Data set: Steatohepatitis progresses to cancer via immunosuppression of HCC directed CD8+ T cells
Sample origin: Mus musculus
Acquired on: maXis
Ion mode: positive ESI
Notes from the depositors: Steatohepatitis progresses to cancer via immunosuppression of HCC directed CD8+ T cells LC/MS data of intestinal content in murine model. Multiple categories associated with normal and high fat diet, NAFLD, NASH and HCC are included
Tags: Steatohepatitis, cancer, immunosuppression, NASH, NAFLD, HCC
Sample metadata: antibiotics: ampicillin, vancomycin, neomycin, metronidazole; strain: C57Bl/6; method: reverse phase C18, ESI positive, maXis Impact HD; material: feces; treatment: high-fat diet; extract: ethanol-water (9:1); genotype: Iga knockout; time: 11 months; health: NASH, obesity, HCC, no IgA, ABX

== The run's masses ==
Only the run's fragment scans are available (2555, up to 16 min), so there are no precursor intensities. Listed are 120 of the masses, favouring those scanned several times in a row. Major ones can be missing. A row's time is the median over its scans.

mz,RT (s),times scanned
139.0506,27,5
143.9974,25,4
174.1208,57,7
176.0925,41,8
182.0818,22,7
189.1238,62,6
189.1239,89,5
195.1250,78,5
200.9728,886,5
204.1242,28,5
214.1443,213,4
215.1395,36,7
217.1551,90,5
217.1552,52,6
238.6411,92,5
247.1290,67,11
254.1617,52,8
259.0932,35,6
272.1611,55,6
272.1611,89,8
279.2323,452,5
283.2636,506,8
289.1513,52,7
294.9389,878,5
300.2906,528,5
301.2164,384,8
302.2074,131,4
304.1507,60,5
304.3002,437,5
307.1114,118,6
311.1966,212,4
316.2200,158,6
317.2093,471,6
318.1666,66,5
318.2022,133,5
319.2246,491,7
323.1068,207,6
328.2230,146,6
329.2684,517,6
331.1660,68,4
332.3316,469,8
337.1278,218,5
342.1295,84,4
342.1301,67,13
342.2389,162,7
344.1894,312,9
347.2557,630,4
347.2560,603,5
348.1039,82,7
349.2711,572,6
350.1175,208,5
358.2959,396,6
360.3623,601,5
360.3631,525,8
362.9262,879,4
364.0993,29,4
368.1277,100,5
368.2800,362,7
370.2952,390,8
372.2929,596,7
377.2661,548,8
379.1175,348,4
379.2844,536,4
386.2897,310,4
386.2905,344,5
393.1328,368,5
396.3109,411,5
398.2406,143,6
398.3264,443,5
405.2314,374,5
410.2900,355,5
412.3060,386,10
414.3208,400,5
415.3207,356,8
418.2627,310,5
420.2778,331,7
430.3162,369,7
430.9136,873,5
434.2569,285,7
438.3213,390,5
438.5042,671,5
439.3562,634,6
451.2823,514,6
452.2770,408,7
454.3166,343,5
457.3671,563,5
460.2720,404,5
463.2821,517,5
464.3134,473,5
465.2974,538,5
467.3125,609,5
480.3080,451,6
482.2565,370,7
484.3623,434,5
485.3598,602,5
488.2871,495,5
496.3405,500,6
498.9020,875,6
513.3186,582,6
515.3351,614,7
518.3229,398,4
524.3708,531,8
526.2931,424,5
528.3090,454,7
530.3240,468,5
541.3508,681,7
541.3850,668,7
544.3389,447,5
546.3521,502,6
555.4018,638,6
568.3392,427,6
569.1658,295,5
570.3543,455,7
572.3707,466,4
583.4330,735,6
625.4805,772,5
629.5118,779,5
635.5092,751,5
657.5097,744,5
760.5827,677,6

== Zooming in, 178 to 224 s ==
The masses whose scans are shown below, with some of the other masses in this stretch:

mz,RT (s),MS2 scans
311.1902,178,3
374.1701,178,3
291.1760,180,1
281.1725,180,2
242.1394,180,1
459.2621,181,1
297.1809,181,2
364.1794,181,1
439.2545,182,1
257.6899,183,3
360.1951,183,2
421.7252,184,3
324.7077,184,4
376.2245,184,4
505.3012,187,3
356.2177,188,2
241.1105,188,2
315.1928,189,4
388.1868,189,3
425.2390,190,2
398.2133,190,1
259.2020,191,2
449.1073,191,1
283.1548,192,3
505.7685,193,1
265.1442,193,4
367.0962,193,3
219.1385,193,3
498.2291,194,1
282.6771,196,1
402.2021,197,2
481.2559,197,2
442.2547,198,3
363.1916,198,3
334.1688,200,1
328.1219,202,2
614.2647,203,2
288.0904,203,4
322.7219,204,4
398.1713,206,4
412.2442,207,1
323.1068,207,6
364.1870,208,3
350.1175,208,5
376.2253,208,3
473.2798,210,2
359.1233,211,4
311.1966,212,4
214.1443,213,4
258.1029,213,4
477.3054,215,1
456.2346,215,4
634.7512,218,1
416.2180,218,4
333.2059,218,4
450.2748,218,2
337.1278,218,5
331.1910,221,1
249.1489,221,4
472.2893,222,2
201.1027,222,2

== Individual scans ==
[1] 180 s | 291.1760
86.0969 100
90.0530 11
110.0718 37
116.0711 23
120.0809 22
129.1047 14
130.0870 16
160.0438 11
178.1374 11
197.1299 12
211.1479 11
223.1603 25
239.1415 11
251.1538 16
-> Small ions: 116.0711 C5H10NO2+, 86.0969 C5H12N+. Possible markers: 86.0969 (leucine or isoleucine immonium).

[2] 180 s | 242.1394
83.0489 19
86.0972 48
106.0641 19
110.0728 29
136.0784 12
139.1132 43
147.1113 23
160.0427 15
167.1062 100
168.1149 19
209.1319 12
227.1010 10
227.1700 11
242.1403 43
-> Ion formula probably C12H20NO4+.
Peak formulas, by exact mass: m/z 83.0489 C5H7O+; m/z 86.0972 C5H12N+; m/z 106.0641 C7H8N+; m/z 139.1132 C9H15O+; m/z 167.1062 C10H15O2+ loss of C2H5NO2; m/z 242.1403 precursor

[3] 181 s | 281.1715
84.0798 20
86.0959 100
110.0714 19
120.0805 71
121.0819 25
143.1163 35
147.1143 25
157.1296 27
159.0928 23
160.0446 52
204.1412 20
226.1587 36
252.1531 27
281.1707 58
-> Small ions: 86.0959 C5H12N+, 84.0798 C5H10N+. Possible markers: 86.0959 (leucine or isoleucine immonium), 84.0798 (lysine or pipecolate immonium).

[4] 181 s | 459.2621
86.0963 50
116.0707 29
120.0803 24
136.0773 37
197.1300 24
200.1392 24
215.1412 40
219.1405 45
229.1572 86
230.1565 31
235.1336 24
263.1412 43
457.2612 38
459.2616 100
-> Small ions: 116.0707 C5H10NO2+, 86.0963 C5H12N+. Possible markers: 86.0963 (leucine or isoleucine immonium).

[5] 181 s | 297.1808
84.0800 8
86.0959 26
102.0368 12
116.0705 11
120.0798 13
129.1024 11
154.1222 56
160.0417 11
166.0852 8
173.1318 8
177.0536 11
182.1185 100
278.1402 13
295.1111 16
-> Ion formula probably C15H25N2O4+.
Peak formulas, by exact mass: m/z 84.0800 C5H10N+; m/z 86.0959 C5H12N+; m/z 116.0705 C5H10NO2+; m/z 120.0798 C8H10N+; m/z 129.1024 C6H13N2O+; m/z 154.1222 C9H16NO+; m/z 166.0852 C9H12NO2+; m/z 173.1318 C13H17+; m/z 182.1185 C10H16NO2+

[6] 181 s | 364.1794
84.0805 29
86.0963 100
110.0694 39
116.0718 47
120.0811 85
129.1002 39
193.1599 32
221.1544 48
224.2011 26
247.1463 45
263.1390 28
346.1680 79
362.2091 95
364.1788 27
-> Losses from the precursor: H2O to 346.1680. Small ions: 120.0811 C8H10N+, 116.0718 C5H10NO2+, 86.0963 C5H12N+, 84.0805 C5H10N+. Possible markers: 120.0811 (phenylalanine immonium), 86.0963 (leucine or isoleucine immonium), 84.0805 (lysine or pipecolate immonium).

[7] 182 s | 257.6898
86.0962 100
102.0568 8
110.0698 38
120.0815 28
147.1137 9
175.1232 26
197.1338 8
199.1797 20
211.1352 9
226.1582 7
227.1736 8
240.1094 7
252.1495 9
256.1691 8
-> Not annotated.

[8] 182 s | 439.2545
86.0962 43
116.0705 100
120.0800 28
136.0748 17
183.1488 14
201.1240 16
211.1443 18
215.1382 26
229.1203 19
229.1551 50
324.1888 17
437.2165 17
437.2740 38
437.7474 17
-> Ion formula probably C21H35N4O6+. This ion alone may not settle the call.
Peak formulas, by exact mass: m/z 86.0962 C5H12N+; m/z 116.0705 C5H10NO2+; m/z 120.0800 C8H10N+; m/z 183.1488 C10H19N2O+; m/z 201.1240 C9H17N2O3+; m/z 211.1443 C11H19N2O2+; m/z 215.1382 C10H19N2O3+; m/z 229.1203 C10H17N2O4+; m/z 229.1551 C11H21N2O3+

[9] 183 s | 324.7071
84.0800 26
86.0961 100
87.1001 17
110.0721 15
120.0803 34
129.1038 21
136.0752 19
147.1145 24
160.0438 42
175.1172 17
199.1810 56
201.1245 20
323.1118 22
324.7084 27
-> Small ions: 86.0961 C5H12N+, 84.0800 C5H10N+. Possible markers: 86.0961 (leucine or isoleucine immonium), 84.0800 (lysine or pipecolate immonium).

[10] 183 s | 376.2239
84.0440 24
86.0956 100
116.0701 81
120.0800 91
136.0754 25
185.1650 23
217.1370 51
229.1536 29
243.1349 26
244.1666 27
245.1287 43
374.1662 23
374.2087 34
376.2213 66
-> Likely formula C20H29N3O4 ([M+H]+, ion C20H30N3O4+). This scan alone may not settle the call.
Peak formulas, by exact mass: m/z 84.0440 C4H6NO+; m/z 86.0956 C5H12N+; m/z 116.0701 C5H10NO2+; m/z 120.0800 C8H10N+; m/z 136.0754 C8H10NO+; m/z 185.1650 C10H21N2O+; m/z 229.1536 C11H21N2O3+; m/z 243.1349 C11H19N2O4+; m/z 244.1666 C11H22N3O3+; m/z 245.1287 C14H17N2O2+; m/z 376.2213 precursor
Possible structures for C20H29N3O4 [M+H]+ (probability): Ile-Phe-Pro, CCC(C)C(N)C(=O)NC(Cc1ccccc1)C(=O)N1CCCC1C(=O)O, p=10%; Leu-Phe-Pro, CC(C)CC(N)C(=O)NC(Cc1ccccc1)C(=O)N1CCCC1C(=O)O, p=10%; Phe-Leu-Pro, CC(C)CC(NC(=O)C(N)Cc1ccccc1)C(=O)N1CCCC1C(=O)O, p=7%; Phe-Ile-Pro, CCC(C)C(NC(=O)C(N)Cc1ccccc1)C(=O)N1CCCC1C(=O)O, p=6%; Phe-Pro-Ile, CCC(C)C(NC(=O)C1CCCN1C(=O)C(N)Cc1ccccc1)C(=O)O, p=5%; not listed, p=62%

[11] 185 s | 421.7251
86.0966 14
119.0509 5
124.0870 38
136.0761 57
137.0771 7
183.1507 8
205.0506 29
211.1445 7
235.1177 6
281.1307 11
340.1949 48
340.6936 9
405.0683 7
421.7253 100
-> Small ions: 86.0966 C5H12N+. Possible markers: 86.0966 (leucine or isoleucine immonium).

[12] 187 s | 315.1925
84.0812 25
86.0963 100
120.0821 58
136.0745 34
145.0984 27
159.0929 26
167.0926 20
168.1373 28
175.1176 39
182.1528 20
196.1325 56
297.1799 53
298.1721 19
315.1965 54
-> Formula candidates: C15H27N2O5+, score 0.82. Top candidate: [M+H]+ of C15H26N2O5. Assuming C15H27N2O5+: assigned product ions: 297.1799 C15H25N2O4+, 196.1325 C11H18NO2+, 182.1528 C11H20NO+, 168.1373 C10H18NO+, 167.0926 C6H15O5+, 159.0929 C10H11N2+, 145.0984 C6H13N2O2+, 136.0745 C8H10NO+, 120.0821 C8H10N+, 86.0963 C5H12N+, 84.0812 C5H10N+.

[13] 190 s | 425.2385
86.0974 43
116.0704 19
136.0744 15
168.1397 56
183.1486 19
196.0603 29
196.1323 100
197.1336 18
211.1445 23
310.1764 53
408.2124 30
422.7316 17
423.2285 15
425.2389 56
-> Formula candidates: C20H33N4O6+, score 0.39. Losses from the precursor: NH3 to 408.2124. Small ions: 168.1397 C10H18NO+, 116.0704 C5H10NO2+, 86.0974 C5H12N+. Possible markers: 86.0974 (leucine or isoleucine immonium).

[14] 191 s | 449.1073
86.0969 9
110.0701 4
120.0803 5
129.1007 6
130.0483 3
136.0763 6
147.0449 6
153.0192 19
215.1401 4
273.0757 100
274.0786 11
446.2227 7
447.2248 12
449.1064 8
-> Losses from the precursor: C6H8O6 to 273.0757. Small ions: 86.0969 C5H12N+.

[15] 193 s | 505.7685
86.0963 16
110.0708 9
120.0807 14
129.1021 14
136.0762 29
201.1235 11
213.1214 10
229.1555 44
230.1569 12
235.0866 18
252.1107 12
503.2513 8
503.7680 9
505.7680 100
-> Small ions: 120.0807 C8H10N+, 86.0963 C5H12N+. Possible markers: 120.0807 (phenylalanine immonium), 86.0963 (leucine or isoleucine immonium).

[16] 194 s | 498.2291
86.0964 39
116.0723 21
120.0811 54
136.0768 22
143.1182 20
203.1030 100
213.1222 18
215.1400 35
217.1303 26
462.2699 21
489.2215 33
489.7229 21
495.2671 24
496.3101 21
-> Small ions: 136.0768 C8H10NO+, 120.0811 C8H10N+, 86.0964 C5H12N+. Possible markers: 136.0768 (tyrosine immonium), 120.0811 (phenylalanine immonium), 86.0964 (leucine or isoleucine immonium).

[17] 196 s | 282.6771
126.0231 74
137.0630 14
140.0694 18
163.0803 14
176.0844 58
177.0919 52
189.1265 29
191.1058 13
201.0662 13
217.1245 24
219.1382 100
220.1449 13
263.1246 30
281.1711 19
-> Unknown.

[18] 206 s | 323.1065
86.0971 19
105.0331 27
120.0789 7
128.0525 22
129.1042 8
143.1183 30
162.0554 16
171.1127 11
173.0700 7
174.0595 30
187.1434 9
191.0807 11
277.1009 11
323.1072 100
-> Ion formula probably C15H19N2O4S+.
Peak formulas, by exact mass: m/z 86.0971 C5H12N+; m/z 105.0331 C7H5O+; m/z 128.0525 C6H10NS+; m/z 143.1183 C7H15N2O+; m/z 162.0554 C9H8NO2+; m/z 171.1127 C8H15N2O2+; m/z 173.0700 C10H9N2O+; m/z 174.0595 C7H12NO2S+; m/z 191.0807 C10H11N2O2+; m/z 277.1009 C14H17N2O2S+ loss of CH2O2; m/z 323.1072 precursor

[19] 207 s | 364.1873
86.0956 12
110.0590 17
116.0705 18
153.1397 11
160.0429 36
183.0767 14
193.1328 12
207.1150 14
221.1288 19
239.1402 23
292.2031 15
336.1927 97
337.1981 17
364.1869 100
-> The ion is C18H26N3O5+. This scan alone may not settle the call.
Peak formulas, by exact mass: m/z 86.0956 C5H12N+; m/z 110.0590 C6H8NO+; m/z 116.0705 C5H10NO2+; m/z 153.1397 C9H17N2+; m/z 183.0767 C8H11N2O3+; m/z 193.1328 C11H17N2O+; m/z 221.1288 C12H17N2O2+; m/z 239.1402 C12H19N2O3+; m/z 292.2031 C16H26N3O2+ loss of C2O3; m/z 336.1927 C17H26N3O4+ loss of CO; m/z 364.1869 precursor

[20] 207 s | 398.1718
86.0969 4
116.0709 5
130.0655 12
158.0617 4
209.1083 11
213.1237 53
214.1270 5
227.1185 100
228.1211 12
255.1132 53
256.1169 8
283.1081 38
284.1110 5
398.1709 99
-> Likely formula C21H23N3O5 ([M+H]+, ion C21H24N3O5+).
Peak formulas, by exact mass: m/z 116.0709 C5H10NO2+; m/z 130.0655 C9H8N+; m/z 158.0617 C10H8NO+; m/z 209.1083 C14H13N2+; m/z 213.1237 C10H17N2O3+; m/z 227.1185 C14H15N2O+; m/z 255.1132 C15H15N2O2+; m/z 283.1081 C16H15N2O3+; m/z 398.1709 precursor
Possible structures for C21H23N3O5 [M+H]+ (probability): O=C(Cc1c[nH]c2ccccc12)C(=O)N1CCCC1C(=O)N1CCCC1C(=O)O (in silico), p=21%; not listed, p=79%

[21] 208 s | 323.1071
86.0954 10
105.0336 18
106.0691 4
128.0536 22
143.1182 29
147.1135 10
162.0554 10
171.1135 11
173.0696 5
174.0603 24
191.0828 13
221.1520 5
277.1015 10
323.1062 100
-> Likely formula C15H18N2O4S ([M+H]+, ion C15H19N2O4S+).
Peak formulas, by exact mass: m/z 86.0954 C5H12N+; m/z 105.0336 C7H5O+; m/z 106.0691 C4H12NS+; m/z 128.0536 C6H10NS+; m/z 143.1182 C7H15N2O+; m/z 162.0554 C9H8NO2+; m/z 171.1135 C8H15N2O2+; m/z 173.0696 C10H9N2O+; m/z 191.0828 C10H11N2O2+; m/z 277.1015 C14H17N2O2S+ loss of CH2O2; m/z 323.1062 precursor

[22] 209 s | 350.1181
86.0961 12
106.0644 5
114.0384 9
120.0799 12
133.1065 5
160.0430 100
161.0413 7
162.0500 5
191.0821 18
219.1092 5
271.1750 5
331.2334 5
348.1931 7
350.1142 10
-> [M+H]+ of C16H19N3O4S; a weak lead is Ampicillin, CC1(C)SC2C(NC(=O)C(N)c3ccccc3)C(=O)N2C1C(=O)O or something close to it.
Peak formulas, by exact mass: m/z 86.0961 C5H12N+; m/z 106.0644 C7H8N+; m/z 114.0384 C5H8NS+; m/z 120.0799 C8H10N+; m/z 160.0430 C6H10NO2S+; m/z 161.0413 C10H9S+; m/z 191.0821 C10H11N2O2+; m/z 350.1142 precursor

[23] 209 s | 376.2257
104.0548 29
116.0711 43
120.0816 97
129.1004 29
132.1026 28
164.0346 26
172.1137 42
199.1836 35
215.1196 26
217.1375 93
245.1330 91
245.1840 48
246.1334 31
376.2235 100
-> Likely formula C20H29N3O4 ([M+H]+, ion C20H30N3O4+). This scan alone may not settle the call.
Peak formulas, by exact mass: m/z 116.0711 C5H10NO2+; m/z 120.0816 C8H10N+; m/z 132.1026 C6H14NO2+; m/z 164.0346 C8H6NO3+; m/z 172.1137 C12H14N+; m/z 215.1196 C13H15N2O+; m/z 245.1330 C19H17+; m/z 376.2235 precursor
Possible structures for C20H29N3O4 [M+H]+ (probability): Phe-Pro-Ile, CCC(C)C(NC(=O)C1CCCN1C(=O)C(N)Cc1ccccc1)C(=O)O, p=28%; CC(C)C(NC(=O)C1CCN(C(=O)C(N)Cc2ccccc2)CC1)C(=O)O, p=9%; not listed, p=63%

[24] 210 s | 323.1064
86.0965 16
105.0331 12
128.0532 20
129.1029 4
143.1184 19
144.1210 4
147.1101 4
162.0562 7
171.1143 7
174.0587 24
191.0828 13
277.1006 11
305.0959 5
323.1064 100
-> Likely formula C15H18N2O4S ([M+H]+, ion C15H19N2O4S+).
Peak formulas, by exact mass: m/z 86.0965 C5H12N+; m/z 105.0331 C7H5O+; m/z 128.0532 C6H10NS+; m/z 129.1029 C6H13N2O+; m/z 143.1184 C7H15N2O+; m/z 162.0562 C9H8NO2+; m/z 171.1143 C8H15N2O2+; m/z 174.0587 C7H12NO2S+; m/z 191.0828 C10H11N2O2+; m/z 277.1006 C14H17N2O2S+ loss of CH2O2; m/z 305.0959 C15H17N2O3S+ loss of H2O; m/z 323.1064 precursor

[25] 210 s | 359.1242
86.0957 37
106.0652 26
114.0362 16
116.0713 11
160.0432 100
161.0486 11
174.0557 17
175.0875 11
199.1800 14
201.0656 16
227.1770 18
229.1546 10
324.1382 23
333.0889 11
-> Small ions: 116.0713 C5H10NO2+, 106.0652 C7H8N+, 86.0957 C5H12N+. Possible markers: 86.0957 (leucine or isoleucine immonium).

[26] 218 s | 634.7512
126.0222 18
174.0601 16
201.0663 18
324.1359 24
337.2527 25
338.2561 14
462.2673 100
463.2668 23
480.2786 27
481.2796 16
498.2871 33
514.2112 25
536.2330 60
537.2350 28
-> Unknown.

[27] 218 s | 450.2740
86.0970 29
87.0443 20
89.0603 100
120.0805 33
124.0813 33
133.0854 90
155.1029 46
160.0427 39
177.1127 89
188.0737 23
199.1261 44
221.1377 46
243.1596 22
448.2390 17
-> Small ions: 89.0603 C4H9O2+, 87.0443 C4H7O2+, 86.0970 C5H12N+. Possible markers: 89.0603 (polyethylene glycol unit), 86.0970 (leucine or isoleucine immonium).

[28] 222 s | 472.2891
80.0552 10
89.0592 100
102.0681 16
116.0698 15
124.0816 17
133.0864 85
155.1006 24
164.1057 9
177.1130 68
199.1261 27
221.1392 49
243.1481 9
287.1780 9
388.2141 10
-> Small ions: 116.0698 C5H10NO2+, 89.0592 C4H9O2+. Possible markers: 89.0592 (polyethylene glycol unit).

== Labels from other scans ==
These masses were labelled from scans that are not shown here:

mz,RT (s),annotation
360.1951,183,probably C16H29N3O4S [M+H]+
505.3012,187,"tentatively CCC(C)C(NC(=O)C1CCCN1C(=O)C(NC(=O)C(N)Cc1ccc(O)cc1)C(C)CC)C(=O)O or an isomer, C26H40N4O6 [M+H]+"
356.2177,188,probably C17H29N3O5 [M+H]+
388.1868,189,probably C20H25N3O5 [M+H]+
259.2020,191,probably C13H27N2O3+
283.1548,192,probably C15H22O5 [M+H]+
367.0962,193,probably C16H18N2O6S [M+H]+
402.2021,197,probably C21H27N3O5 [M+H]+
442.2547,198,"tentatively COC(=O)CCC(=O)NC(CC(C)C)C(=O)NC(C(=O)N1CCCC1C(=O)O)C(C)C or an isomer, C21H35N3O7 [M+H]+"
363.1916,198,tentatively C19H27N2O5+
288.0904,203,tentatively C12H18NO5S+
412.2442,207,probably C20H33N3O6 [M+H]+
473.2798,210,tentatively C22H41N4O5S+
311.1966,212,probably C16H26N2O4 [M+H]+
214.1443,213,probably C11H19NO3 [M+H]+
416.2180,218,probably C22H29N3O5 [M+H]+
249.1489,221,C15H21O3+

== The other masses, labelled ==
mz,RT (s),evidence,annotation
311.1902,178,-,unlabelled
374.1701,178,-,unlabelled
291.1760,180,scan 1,unlabelled
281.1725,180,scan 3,unlabelled
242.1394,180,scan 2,tentatively C12H20NO4+
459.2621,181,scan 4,unlabelled
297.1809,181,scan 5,tentatively C15H25N2O4+
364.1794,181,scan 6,unlabelled
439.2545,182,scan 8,tentatively C21H35N4O6+
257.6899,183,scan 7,unlabelled
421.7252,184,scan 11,unlabelled
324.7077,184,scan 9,unlabelled
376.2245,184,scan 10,probably C20H29N3O4 [M+H]+
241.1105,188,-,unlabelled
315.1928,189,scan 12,unlabelled
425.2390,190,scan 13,unlabelled
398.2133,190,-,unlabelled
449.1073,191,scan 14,unlabelled
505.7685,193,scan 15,unlabelled
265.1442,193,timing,probably [M+H-H2O]+ of the molecule that gives 283.1548 (C15H22O5)
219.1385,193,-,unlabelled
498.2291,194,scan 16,unlabelled
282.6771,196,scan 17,unlabelled
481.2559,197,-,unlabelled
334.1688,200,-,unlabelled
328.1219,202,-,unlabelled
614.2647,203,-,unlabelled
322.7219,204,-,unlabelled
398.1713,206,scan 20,probably C21H23N3O5 [M+H]+
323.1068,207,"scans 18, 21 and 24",probably C15H18N2O4S [M+H]+
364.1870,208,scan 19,probably C18H26N3O5+
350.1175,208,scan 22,"tentatively Ampicillin or an isomer, C16H19N3O4S [M+H]+"
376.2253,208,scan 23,probably C20H29N3O4 [M+H]+
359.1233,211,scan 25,unlabelled
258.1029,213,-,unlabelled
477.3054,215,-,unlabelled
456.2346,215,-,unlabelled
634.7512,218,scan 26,unlabelled
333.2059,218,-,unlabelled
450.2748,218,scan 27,unlabelled
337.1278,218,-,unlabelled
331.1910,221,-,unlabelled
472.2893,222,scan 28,unlabelled
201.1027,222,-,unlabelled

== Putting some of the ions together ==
- At 192 s, 2 masses probably come from one molecule, C15H22O5: 283.1548 [M+H]+ and 265.1442 [M+H-H2O]+.